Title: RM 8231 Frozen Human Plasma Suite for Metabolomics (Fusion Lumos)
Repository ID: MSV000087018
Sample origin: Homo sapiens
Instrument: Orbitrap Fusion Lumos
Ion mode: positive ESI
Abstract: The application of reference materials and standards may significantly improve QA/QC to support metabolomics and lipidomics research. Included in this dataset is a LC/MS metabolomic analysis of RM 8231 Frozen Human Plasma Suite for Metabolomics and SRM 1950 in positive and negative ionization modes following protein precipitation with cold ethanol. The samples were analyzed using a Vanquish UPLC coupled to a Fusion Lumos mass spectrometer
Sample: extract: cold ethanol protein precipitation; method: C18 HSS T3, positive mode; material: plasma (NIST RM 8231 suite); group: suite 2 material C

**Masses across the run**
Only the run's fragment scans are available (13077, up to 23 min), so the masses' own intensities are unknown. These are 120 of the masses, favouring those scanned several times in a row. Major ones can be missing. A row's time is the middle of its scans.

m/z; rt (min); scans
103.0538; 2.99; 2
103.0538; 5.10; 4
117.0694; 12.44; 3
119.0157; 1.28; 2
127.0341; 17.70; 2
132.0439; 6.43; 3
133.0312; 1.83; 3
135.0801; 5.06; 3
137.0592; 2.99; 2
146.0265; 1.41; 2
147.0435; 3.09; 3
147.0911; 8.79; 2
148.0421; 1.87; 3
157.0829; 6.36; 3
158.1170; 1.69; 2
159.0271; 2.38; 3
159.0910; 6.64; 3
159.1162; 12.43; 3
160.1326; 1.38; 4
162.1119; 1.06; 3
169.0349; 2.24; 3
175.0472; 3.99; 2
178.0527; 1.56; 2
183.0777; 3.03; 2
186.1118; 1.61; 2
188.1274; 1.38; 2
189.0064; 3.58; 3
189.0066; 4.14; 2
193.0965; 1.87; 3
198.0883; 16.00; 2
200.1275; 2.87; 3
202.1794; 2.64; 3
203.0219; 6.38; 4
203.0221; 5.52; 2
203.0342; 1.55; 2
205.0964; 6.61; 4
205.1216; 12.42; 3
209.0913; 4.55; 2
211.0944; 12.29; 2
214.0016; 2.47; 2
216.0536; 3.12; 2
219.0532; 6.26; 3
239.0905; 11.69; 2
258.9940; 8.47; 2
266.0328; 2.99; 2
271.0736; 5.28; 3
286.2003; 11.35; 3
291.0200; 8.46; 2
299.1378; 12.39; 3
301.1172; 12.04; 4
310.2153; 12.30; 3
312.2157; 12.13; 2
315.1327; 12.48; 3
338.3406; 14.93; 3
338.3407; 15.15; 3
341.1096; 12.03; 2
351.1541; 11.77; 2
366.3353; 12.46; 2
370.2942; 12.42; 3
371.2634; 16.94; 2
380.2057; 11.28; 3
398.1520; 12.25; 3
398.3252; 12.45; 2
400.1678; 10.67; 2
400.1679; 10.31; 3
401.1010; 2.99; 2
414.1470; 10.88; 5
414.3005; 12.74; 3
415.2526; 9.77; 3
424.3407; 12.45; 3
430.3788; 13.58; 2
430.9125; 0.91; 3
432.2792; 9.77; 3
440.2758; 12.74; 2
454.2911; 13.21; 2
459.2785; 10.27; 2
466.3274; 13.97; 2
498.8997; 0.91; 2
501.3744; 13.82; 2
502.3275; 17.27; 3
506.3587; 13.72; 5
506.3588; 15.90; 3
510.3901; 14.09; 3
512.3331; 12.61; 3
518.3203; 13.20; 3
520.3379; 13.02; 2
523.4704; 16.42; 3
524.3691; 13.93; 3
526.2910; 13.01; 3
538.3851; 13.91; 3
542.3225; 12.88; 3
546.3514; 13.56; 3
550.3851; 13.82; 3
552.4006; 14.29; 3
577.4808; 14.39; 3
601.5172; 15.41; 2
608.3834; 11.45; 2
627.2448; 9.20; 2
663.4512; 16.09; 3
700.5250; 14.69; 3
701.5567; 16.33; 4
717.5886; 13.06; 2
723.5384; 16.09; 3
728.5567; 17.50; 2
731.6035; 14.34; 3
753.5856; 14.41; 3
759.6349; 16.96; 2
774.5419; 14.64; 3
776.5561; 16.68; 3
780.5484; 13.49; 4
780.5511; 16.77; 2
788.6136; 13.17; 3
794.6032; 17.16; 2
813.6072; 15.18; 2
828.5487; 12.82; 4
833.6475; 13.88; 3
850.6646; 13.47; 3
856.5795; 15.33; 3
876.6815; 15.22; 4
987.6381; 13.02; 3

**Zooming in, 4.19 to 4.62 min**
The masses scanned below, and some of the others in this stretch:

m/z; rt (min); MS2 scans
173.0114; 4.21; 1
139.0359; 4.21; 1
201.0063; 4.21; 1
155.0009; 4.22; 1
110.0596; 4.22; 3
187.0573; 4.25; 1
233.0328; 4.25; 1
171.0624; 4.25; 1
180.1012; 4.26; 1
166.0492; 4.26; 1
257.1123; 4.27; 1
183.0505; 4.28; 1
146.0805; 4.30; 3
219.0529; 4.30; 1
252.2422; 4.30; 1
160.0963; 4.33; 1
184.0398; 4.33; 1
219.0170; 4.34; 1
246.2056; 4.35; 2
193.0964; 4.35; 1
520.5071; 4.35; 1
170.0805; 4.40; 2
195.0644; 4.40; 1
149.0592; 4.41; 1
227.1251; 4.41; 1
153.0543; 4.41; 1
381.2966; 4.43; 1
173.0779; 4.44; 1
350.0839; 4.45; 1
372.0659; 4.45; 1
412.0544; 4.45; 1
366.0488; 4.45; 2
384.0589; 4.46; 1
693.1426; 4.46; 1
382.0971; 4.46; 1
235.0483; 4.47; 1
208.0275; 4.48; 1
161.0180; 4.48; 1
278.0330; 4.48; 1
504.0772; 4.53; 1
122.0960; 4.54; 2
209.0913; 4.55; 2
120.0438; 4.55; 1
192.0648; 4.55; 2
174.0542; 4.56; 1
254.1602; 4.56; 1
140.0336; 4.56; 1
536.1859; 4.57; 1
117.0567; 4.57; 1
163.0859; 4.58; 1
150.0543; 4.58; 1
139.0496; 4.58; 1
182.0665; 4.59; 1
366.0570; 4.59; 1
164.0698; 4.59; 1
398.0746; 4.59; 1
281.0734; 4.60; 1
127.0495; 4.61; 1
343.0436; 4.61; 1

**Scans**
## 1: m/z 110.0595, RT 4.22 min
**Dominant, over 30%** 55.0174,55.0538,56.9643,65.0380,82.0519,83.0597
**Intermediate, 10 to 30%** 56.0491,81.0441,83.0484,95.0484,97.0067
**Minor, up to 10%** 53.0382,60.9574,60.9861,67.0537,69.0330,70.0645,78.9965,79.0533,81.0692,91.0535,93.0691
Composition C6H8NO+; not identified further. A better scan would help confirm this. Much of the strong signal is not assigned to this ion.

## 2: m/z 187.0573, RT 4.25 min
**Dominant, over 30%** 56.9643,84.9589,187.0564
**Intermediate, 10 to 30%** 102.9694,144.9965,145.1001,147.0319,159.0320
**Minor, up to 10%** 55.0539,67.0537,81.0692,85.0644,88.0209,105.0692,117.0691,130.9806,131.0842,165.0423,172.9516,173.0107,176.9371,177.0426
Likely calcium adduct ion: CaC6H15N2S+. Estimated probability 0.51.

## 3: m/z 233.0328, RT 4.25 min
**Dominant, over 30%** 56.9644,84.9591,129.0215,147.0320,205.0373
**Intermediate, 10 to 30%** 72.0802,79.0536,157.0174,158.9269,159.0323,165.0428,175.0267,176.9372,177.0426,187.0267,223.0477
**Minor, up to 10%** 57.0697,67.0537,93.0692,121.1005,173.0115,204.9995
Likely calcium adduct ion: CaC7H13O6+. Estimated probability 0.70.

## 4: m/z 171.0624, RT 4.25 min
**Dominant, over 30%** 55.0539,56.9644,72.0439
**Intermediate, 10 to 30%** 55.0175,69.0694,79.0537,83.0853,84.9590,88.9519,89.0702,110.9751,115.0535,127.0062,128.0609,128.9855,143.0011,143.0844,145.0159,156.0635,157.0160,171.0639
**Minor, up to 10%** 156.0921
Best ion formula, uncertain: C6H12NaO4+. Much of the strong signal is not assigned to this ion.

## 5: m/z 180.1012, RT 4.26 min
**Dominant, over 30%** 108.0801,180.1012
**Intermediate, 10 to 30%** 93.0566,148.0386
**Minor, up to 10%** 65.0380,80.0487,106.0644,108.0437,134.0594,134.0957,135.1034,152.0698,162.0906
C10H14NO2+; most likely C10H13NO2 as [M+H]+. No structure assigned. Estimated probability 0.89.
Fragment ions: m/z 180.1012 C10H14NO2+ (precursor) | m/z 162.0906 C10H12NO+ | m/z 152.0698 C8H10NO2+ | m/z 134.0957 C9H12N+ | m/z 134.0594 C8H8NO+ | m/z 108.0801 C7H10N+ | m/z 108.0437 C6H6NO+ | m/z 106.0644 C7H8N+ | m/z 93.0566 C6H7N+• | m/z 80.0487 C5H6N+ | m/z 65.0380 C5H5+

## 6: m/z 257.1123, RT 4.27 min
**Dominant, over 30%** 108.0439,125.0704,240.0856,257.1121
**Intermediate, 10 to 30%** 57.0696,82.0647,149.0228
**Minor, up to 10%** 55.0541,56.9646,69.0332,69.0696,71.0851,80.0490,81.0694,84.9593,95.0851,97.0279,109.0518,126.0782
C11H17N2O5+; most likely C11H16N2O5 as [M+H]+. No structure assigned. Estimated probability 0.77.
Fragment ions: m/z 257.1121 C11H17N2O5+ (precursor) | m/z 240.0856 C11H14NO5+ | m/z 149.0228 C8H5O3+ | m/z 125.0704 C6H9N2O+ | m/z 108.0439 C6H6NO+ | m/z 97.0279 C5H5O2+ | m/z 95.0851 C7H11+ | m/z 82.0647 C5H8N+ | m/z 81.0694 C6H9+ | m/z 80.0490 C5H6N+ | m/z 71.0851 C5H11+ | m/z 69.0696 C5H9+ | m/z 69.0332 C4H5O+ | m/z 57.0696 C4H9+ | m/z 55.0541 C4H7+
Structure candidates for C11H16N2O5 [M+H]+, most likely first: 1-(beta-Ribofuranosyl)-1,4-dihydronicotinamide, NC(=O)C1=CN(C2OC(CO)C(O)C2O)C=CC1 49% | O=C(NC1OC(CO)C(O)C1O)C1=CN=CCC1 4% | NC(=O)C1=CN(C2(O)COC(CO)C2O)C=CC1 3% | not listed 44%

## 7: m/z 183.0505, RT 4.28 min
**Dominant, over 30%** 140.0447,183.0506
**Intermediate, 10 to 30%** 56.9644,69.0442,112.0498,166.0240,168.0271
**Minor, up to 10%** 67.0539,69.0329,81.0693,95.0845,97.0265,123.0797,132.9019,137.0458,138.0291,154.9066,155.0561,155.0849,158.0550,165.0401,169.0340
C6H7N4O3+; most likely C6H6N4O3 as [M+H]+. No structure assigned. Estimated probability 1.00.
Fragment ions: m/z 183.0506 C6H7N4O3+ (precursor) | m/z 169.0340 C5H5N4O3+ | m/z 168.0271 C5H4N4O3+• | m/z 166.0240 C6H4N3O3+ | m/z 165.0401 C6H5N4O2+ | m/z 155.0561 C5H7N4O2+ | m/z 140.0447 C5H6N3O2+ | m/z 138.0291 C5H4N3O2+ | m/z 137.0458 C5H5N4O+ | m/z 112.0498 C4H6N3O+ | m/z 97.0265 C3H3N3O+• | m/z 69.0442 C3H5N2+ | m/z 69.0329 C4H5O+
Structure candidates for C6H6N4O3 [M+H]+, most likely first: 7-Methyluric acid, Cn1c(=O)[nH]c2[nH]c(=O)[nH]c(=O)c21 46% | 8-methoxy-3,7-dihydropurine-2,6-dione, COc1nc2[nH]c(=O)[nH]c(=O)c2[nH]1 11% | 7-methoxy-3H-purine-2,6-dione, COn1cnc2[nH]c(=O)[nH]c(=O)c21 4% | 2-methoxy-7,9-dihydro-1H-purine-6,8-dione, COc1nc2[nH]c(=O)[nH]c2c(=O)[nH]1 4% | COc1[nH]c(=O)nc2[nH]c(=O)[nH]c12 (in silico) 3% | not listed 32%

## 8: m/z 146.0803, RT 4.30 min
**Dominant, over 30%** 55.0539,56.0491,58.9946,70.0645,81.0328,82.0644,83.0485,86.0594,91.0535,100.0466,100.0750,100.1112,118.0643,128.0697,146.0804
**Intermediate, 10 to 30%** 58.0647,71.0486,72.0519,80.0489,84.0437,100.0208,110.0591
Composition C6H12NO3+; not identified further. Estimated probability 0.97.
Fragment ions: m/z 146.0804 C6H12NO3+ (precursor) | m/z 128.0697 C6H10NO2+ | m/z 110.0591 C6H8NO+ | m/z 100.0750 C5H10NO+ | m/z 86.0594 C4H8NO+ | m/z 84.0437 C4H6NO+ | m/z 83.0485 C5H7O+ | m/z 82.0644 C5H8N+ | m/z 81.0328 C5H5O+ | m/z 80.0489 C5H6N+ | m/z 71.0486 C4H7O+ | m/z 70.0645 C4H8N+ | m/z 58.0647 C3H8N+ | m/z 56.0491 C3H6N+ | m/z 55.0539 C4H7+

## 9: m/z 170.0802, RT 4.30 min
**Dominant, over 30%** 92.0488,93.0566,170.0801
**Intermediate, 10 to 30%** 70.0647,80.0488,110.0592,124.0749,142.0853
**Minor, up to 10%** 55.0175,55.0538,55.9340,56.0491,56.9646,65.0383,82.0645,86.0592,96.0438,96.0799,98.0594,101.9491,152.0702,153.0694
C8H12NO3+; most likely C8H11NO3 as [M+H]+. No structure assigned. Estimated probability 0.71.
Fragment ions: m/z 170.0801 C8H12NO3+ (precursor) | m/z 152.0702 C8H10NO2+ | m/z 142.0853 C7H12NO2+ | m/z 124.0749 C7H10NO+ | m/z 110.0592 C6H8NO+ | m/z 98.0594 C5H8NO+ | m/z 96.0799 C6H10N+ | m/z 96.0438 C5H6NO+ | m/z 93.0566 C6H7N+• | m/z 92.0488 C6H6N+ | m/z 86.0592 C4H8NO+ | m/z 82.0645 C5H8N+ | m/z 80.0488 C5H6N+ | m/z 70.0647 C4H8N+ | m/z 65.0383 C5H5+ | m/z 56.0491 C3H6N+ | m/z 55.0538 C4H7+ | m/z 55.0175 C3H3O+
Structure candidates for C8H11NO3 [M+H]+, most likely first: pyridoxine, Cc1ncc(CO)c(CO)c1O 12% | 2-hydroxy-1-[1-(2-hydroxyethyl)pyrrol-2-yl]ethanone, O=C(CO)c1cccn1CCO 6% | 7-(hydroxymethyl)-2,3-dihydro-1H-pyrrolizine-1,2-diol, OCc1ccn2c1C(O)C(O)C2 4% | not listed 78%

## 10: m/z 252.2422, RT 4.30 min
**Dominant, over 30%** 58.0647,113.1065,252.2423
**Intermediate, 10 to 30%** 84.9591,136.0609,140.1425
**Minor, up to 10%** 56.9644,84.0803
Candidate ion formulas, none certain: C15H30N3+ 0.68. If right, neutral C15H29N3, [M+H]+. If C15H30N3+: fragments: 140.1425 C9H18N+, 113.1065 C6H13N2+, 84.0803 C5H10N+, 58.0647 C3H8N+.

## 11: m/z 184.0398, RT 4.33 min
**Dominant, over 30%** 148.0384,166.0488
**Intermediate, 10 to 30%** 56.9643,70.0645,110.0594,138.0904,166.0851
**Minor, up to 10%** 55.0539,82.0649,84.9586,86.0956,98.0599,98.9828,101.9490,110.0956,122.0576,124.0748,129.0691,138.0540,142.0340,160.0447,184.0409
C8H10NO2S+; most likely C8H9NO2S as [M+H]+. No structure assigned. Estimated probability 0.72.
Fragment ions: m/z 184.0409 C8H10NO2S+ (precursor) | m/z 148.0384 C8H6NO2+ | m/z 138.0540 C7H8NO2+ | m/z 124.0748 C7H10NO+ | m/z 110.0594 C6H8NO+ | m/z 98.0599 C5H8NO+ | m/z 82.0649 C5H8N+ | m/z 70.0645 C4H8N+ | m/z 55.0539 C4H7+

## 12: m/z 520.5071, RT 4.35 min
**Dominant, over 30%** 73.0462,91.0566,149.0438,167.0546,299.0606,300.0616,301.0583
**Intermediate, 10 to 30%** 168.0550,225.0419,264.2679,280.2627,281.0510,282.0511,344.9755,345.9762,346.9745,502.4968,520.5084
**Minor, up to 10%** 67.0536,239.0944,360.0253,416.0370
Low-mass fragments fit 149.0438 C5H9O5+, 67.0536 C5H7+.

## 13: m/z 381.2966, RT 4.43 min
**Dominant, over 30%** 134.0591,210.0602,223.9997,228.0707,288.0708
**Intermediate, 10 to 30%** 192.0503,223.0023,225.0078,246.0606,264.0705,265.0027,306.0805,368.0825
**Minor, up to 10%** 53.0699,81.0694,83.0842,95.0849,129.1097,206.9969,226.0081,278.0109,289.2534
Composition C21H42NaO4+; not identified further. Another ion of the same compound would help confirm this. Much of the strong signal is not assigned to this ion.

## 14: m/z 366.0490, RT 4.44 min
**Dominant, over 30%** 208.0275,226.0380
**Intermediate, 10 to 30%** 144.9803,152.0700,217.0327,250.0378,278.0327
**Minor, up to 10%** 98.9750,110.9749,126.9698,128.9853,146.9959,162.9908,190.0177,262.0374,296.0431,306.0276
Candidate ion formulas, none certain: C12H18NO8P2+ 0.29. Low-mass fragments fit 152.0700 C8H10NO2+.

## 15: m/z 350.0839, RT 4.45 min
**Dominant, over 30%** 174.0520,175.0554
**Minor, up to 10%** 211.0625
C14H17NNaO8+; most likely C14H17NO8 as [M+Na]+. No structure assigned.

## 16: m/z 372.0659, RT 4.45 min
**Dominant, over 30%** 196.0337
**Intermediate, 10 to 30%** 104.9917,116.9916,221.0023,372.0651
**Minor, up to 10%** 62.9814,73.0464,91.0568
Elutes with scan 15, and the two masses fit one molecule, C14H17NO8, as [M+Na]+ there and [M+2Na-H]+ here. Without that clue: Candidate ion formulas, none certain: C13H14N3O10+ 0.53. If right, neutral C13H13N3O10, [M+H]+. If C13H14N3O10+: fragments: 221.0023 C5H5N2O8+, 196.0337 C7H6N3O4+, 116.9916 C2HN2O4+. Neutral losses: C6H8O6 to 196.0337.

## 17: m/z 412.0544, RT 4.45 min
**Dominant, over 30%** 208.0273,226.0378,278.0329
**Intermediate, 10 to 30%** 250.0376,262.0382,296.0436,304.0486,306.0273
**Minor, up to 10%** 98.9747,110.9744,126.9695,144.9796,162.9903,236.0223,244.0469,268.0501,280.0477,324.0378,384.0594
Candidate ion formulas, none certain: C15H20FKN3O3S2+ 0.41.

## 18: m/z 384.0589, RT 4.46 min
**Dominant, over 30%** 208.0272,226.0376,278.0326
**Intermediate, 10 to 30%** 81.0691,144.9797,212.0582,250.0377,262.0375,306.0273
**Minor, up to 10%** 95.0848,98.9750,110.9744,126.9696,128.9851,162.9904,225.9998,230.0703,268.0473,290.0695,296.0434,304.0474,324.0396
Neutral losses: C6H8O6 to 208.0272. Low-mass fragments fit 95.0848 C7H11+, 81.0691 C6H9+.

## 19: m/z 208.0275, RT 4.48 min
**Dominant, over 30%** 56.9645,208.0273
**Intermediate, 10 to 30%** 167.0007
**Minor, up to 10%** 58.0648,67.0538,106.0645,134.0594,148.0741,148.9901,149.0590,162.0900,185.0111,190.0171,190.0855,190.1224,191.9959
Likely calcium adduct ion: CaC5H13N2O2Cl+. Estimated probability 0.75.

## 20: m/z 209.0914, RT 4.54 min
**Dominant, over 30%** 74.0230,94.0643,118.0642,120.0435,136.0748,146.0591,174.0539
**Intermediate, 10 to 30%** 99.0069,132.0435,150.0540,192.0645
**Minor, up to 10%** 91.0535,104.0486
Neutral formula C10H12N2O3 ([M+H]+); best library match Kynurenine, SMILES Nc1ccccc1C(=O)CC(N)C(=O)O.
Fragment ions: m/z 192.0645 C10H10NO3+ | m/z 174.0539 C10H8NO2+ | m/z 150.0540 C8H8NO2+ | m/z 146.0591 C9H8NO+ | m/z 136.0748 C8H10NO+ from *CC(=O)c1ccccc1N | m/z 132.0435 C8H6NO+ | m/z 120.0435 C7H6NO+ from *C(=O)c1ccccc1N | m/z 118.0642 C8H8N+ | m/z 104.0486 C7H6N+ | m/z 99.0069 C4H3O3+ | m/z 94.0643 C6H8N+ from *c1ccccc1N | m/z 74.0230 C2H4NO2+

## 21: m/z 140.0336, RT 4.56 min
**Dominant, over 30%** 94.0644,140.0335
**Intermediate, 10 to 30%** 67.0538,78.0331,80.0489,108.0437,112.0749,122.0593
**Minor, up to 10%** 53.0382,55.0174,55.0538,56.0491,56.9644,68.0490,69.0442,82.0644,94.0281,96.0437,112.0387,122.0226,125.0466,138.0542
C6H6NO3+; most likely C6H5NO3 as [M+H]+. No structure assigned.

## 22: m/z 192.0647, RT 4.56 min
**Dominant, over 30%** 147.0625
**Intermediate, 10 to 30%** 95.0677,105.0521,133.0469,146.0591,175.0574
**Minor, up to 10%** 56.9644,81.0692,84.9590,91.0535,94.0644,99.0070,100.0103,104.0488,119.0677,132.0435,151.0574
Elutes with scan 20, and the two masses fit one molecule, C10H12N2O3, as [M+H]+ there and [M+H-NH3]+ here. That would make the ion C10H10NO3+.

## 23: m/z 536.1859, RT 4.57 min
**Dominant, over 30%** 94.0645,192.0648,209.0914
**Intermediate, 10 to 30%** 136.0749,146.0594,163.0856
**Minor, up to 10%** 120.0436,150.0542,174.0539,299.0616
Low-mass fragments fit 136.0749 C8H10NO+, 94.0645 C6H8N+. Often a marker: 136.0749 (tyrosine immonium); isomers are possible.

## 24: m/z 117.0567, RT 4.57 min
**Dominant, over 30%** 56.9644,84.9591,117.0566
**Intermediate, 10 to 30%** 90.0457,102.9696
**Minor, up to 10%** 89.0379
Neutral losses: HCN to 90.0457. Low-mass fragments fit 89.0379 C7H5+.

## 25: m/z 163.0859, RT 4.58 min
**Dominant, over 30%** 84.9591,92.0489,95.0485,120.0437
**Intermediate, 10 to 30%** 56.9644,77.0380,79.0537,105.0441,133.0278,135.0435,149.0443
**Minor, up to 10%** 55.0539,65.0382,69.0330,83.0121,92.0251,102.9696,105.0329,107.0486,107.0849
Best ion formula, uncertain: C9H11N2O+. Estimated probability 0.53.
Fragment ions: m/z 120.0437 C7H6NO+ | m/z 107.0849 C8H11+ | m/z 105.0441 C6H5N2+ | m/z 105.0329 C7H5O+ | m/z 95.0485 C6H7O+ | m/z 92.0489 C6H6N+ | m/z 79.0537 C6H7+ | m/z 77.0380 C6H5+ | m/z 69.0330 C4H5O+ | m/z 65.0382 C5H5+ | m/z 55.0539 C4H7+
Structure candidates for C9H10N2O [M+H]+, most likely first: N-phenyl-4,5-dihydro-1,3-oxazol-2-amine, c1ccc(NC2=NCCO2)cc1 10% | not listed 90%

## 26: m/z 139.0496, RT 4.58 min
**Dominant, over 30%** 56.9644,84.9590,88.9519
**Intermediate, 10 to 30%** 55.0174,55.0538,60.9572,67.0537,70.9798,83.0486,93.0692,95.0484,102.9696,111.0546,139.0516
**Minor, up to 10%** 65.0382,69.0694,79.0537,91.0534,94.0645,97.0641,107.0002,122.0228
Best ion formula, uncertain: C6H7N2O2+. Much of the strong signal is not assigned to this ion.

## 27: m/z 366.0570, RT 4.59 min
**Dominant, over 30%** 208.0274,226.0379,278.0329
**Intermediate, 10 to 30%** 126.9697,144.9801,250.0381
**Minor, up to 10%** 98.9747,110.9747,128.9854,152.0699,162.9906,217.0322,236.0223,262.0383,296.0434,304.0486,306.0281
Likely Acetaminophen glucuronide, CC(=O)Nc1ccc(OC2OC(C(=O)O)C(O)C(O)C2O)cc1 or a close isomer (C14H17NO8, [M+K]+). Another ion of the same compound would help confirm this. Estimated probability 0.74.
Fragment ions: m/z 226.0379 C12H11KO2+• | m/z 217.0322 C8H9O7+ | m/z 208.0274 C12H9KO+• | m/z 152.0699 C8H10NO2+

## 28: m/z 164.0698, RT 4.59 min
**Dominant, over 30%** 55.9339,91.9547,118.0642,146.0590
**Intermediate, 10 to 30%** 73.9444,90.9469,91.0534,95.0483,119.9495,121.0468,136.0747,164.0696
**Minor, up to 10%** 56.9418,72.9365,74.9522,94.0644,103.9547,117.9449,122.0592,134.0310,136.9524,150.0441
Best ion formula, uncertain: C9H10NO2+. Much of the strong signal is not assigned to this ion.

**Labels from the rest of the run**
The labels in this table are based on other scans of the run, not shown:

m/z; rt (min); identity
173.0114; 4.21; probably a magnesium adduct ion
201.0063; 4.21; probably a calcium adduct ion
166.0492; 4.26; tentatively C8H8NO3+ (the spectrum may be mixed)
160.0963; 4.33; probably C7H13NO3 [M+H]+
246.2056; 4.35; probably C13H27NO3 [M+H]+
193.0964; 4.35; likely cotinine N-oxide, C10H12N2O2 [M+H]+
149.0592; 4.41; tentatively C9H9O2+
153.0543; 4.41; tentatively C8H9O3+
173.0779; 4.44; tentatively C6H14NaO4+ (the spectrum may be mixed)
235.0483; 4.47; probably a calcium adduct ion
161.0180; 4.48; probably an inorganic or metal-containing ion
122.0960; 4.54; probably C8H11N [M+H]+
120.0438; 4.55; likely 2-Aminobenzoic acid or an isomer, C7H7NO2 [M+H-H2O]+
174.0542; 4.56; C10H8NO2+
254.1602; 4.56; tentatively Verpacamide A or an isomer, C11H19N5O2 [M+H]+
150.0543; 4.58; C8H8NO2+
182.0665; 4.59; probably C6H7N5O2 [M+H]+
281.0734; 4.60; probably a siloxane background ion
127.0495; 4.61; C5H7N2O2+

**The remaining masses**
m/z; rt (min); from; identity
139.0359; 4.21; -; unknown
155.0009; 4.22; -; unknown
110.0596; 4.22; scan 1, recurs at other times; probably C6H8NO+ (the spectrum may be mixed) (perhaps background, or a peak's tail)
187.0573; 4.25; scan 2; probably a calcium adduct ion
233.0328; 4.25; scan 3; probably a calcium adduct ion
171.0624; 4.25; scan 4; tentatively C6H12NaO4+ (the spectrum may be mixed)
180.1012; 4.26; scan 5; probably C10H13NO2 [M+H]+
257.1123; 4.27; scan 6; probably C11H16N2O5 [M+H]+
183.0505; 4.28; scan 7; probably C6H6N4O3 [M+H]+
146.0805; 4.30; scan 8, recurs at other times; C6H12NO3+ (perhaps background, or a peak's tail)
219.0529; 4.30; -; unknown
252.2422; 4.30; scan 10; unknown
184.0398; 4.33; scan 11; probably C8H9NO2S [M+H]+
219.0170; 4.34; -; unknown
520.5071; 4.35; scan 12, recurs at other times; unknown (perhaps background, or a peak's tail)
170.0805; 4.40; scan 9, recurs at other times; probably C8H11NO3 [M+H]+ (perhaps background, or a peak's tail)
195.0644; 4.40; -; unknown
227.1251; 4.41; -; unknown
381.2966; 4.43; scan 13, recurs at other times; probably C21H42NaO4+ (the spectrum may be mixed) (perhaps background, or a peak's tail)
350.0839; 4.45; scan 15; probably C14H17NO8 [M+Na]+
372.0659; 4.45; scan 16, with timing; probably [M+2Na-H]+ of the molecule that gives 350.0839 (C14H17NO8)
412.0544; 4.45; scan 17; unknown
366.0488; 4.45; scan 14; unknown
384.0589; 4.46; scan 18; unknown
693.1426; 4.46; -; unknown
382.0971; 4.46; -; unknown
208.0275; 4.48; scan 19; probably a calcium adduct ion
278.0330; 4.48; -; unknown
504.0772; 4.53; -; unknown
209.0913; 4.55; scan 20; putatively Kynurenine, C10H12N2O3 [M+H]+
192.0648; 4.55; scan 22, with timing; probably [M+H-NH3]+ of the molecule that gives 209.0913 (putatively Kynurenine)
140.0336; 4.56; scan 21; probably C6H5NO3 [M+H]+
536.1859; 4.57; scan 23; unknown
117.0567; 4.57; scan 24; unknown
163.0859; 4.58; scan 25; tentatively C9H11N2O+
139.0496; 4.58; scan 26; tentatively C6H7N2O2+ (the spectrum may be mixed)
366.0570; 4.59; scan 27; likely Acetaminophen glucuronide or an isomer, C14H17NO8 [M+K]+
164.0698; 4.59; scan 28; tentatively C9H10NO2+ (the spectrum may be mixed)
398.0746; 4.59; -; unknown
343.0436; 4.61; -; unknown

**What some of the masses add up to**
- At 4.45 min, 2 masses probably come from one molecule, C14H17NO8: 350.0839 [M+Na]+ and 372.0659 [M+2Na-H]+.
- At 4.55 min, 2 masses probably come from one molecule, putatively Kynurenine (C10H12N2O3): 209.0913 [M+H]+ and 192.0648 [M+H-NH3]+.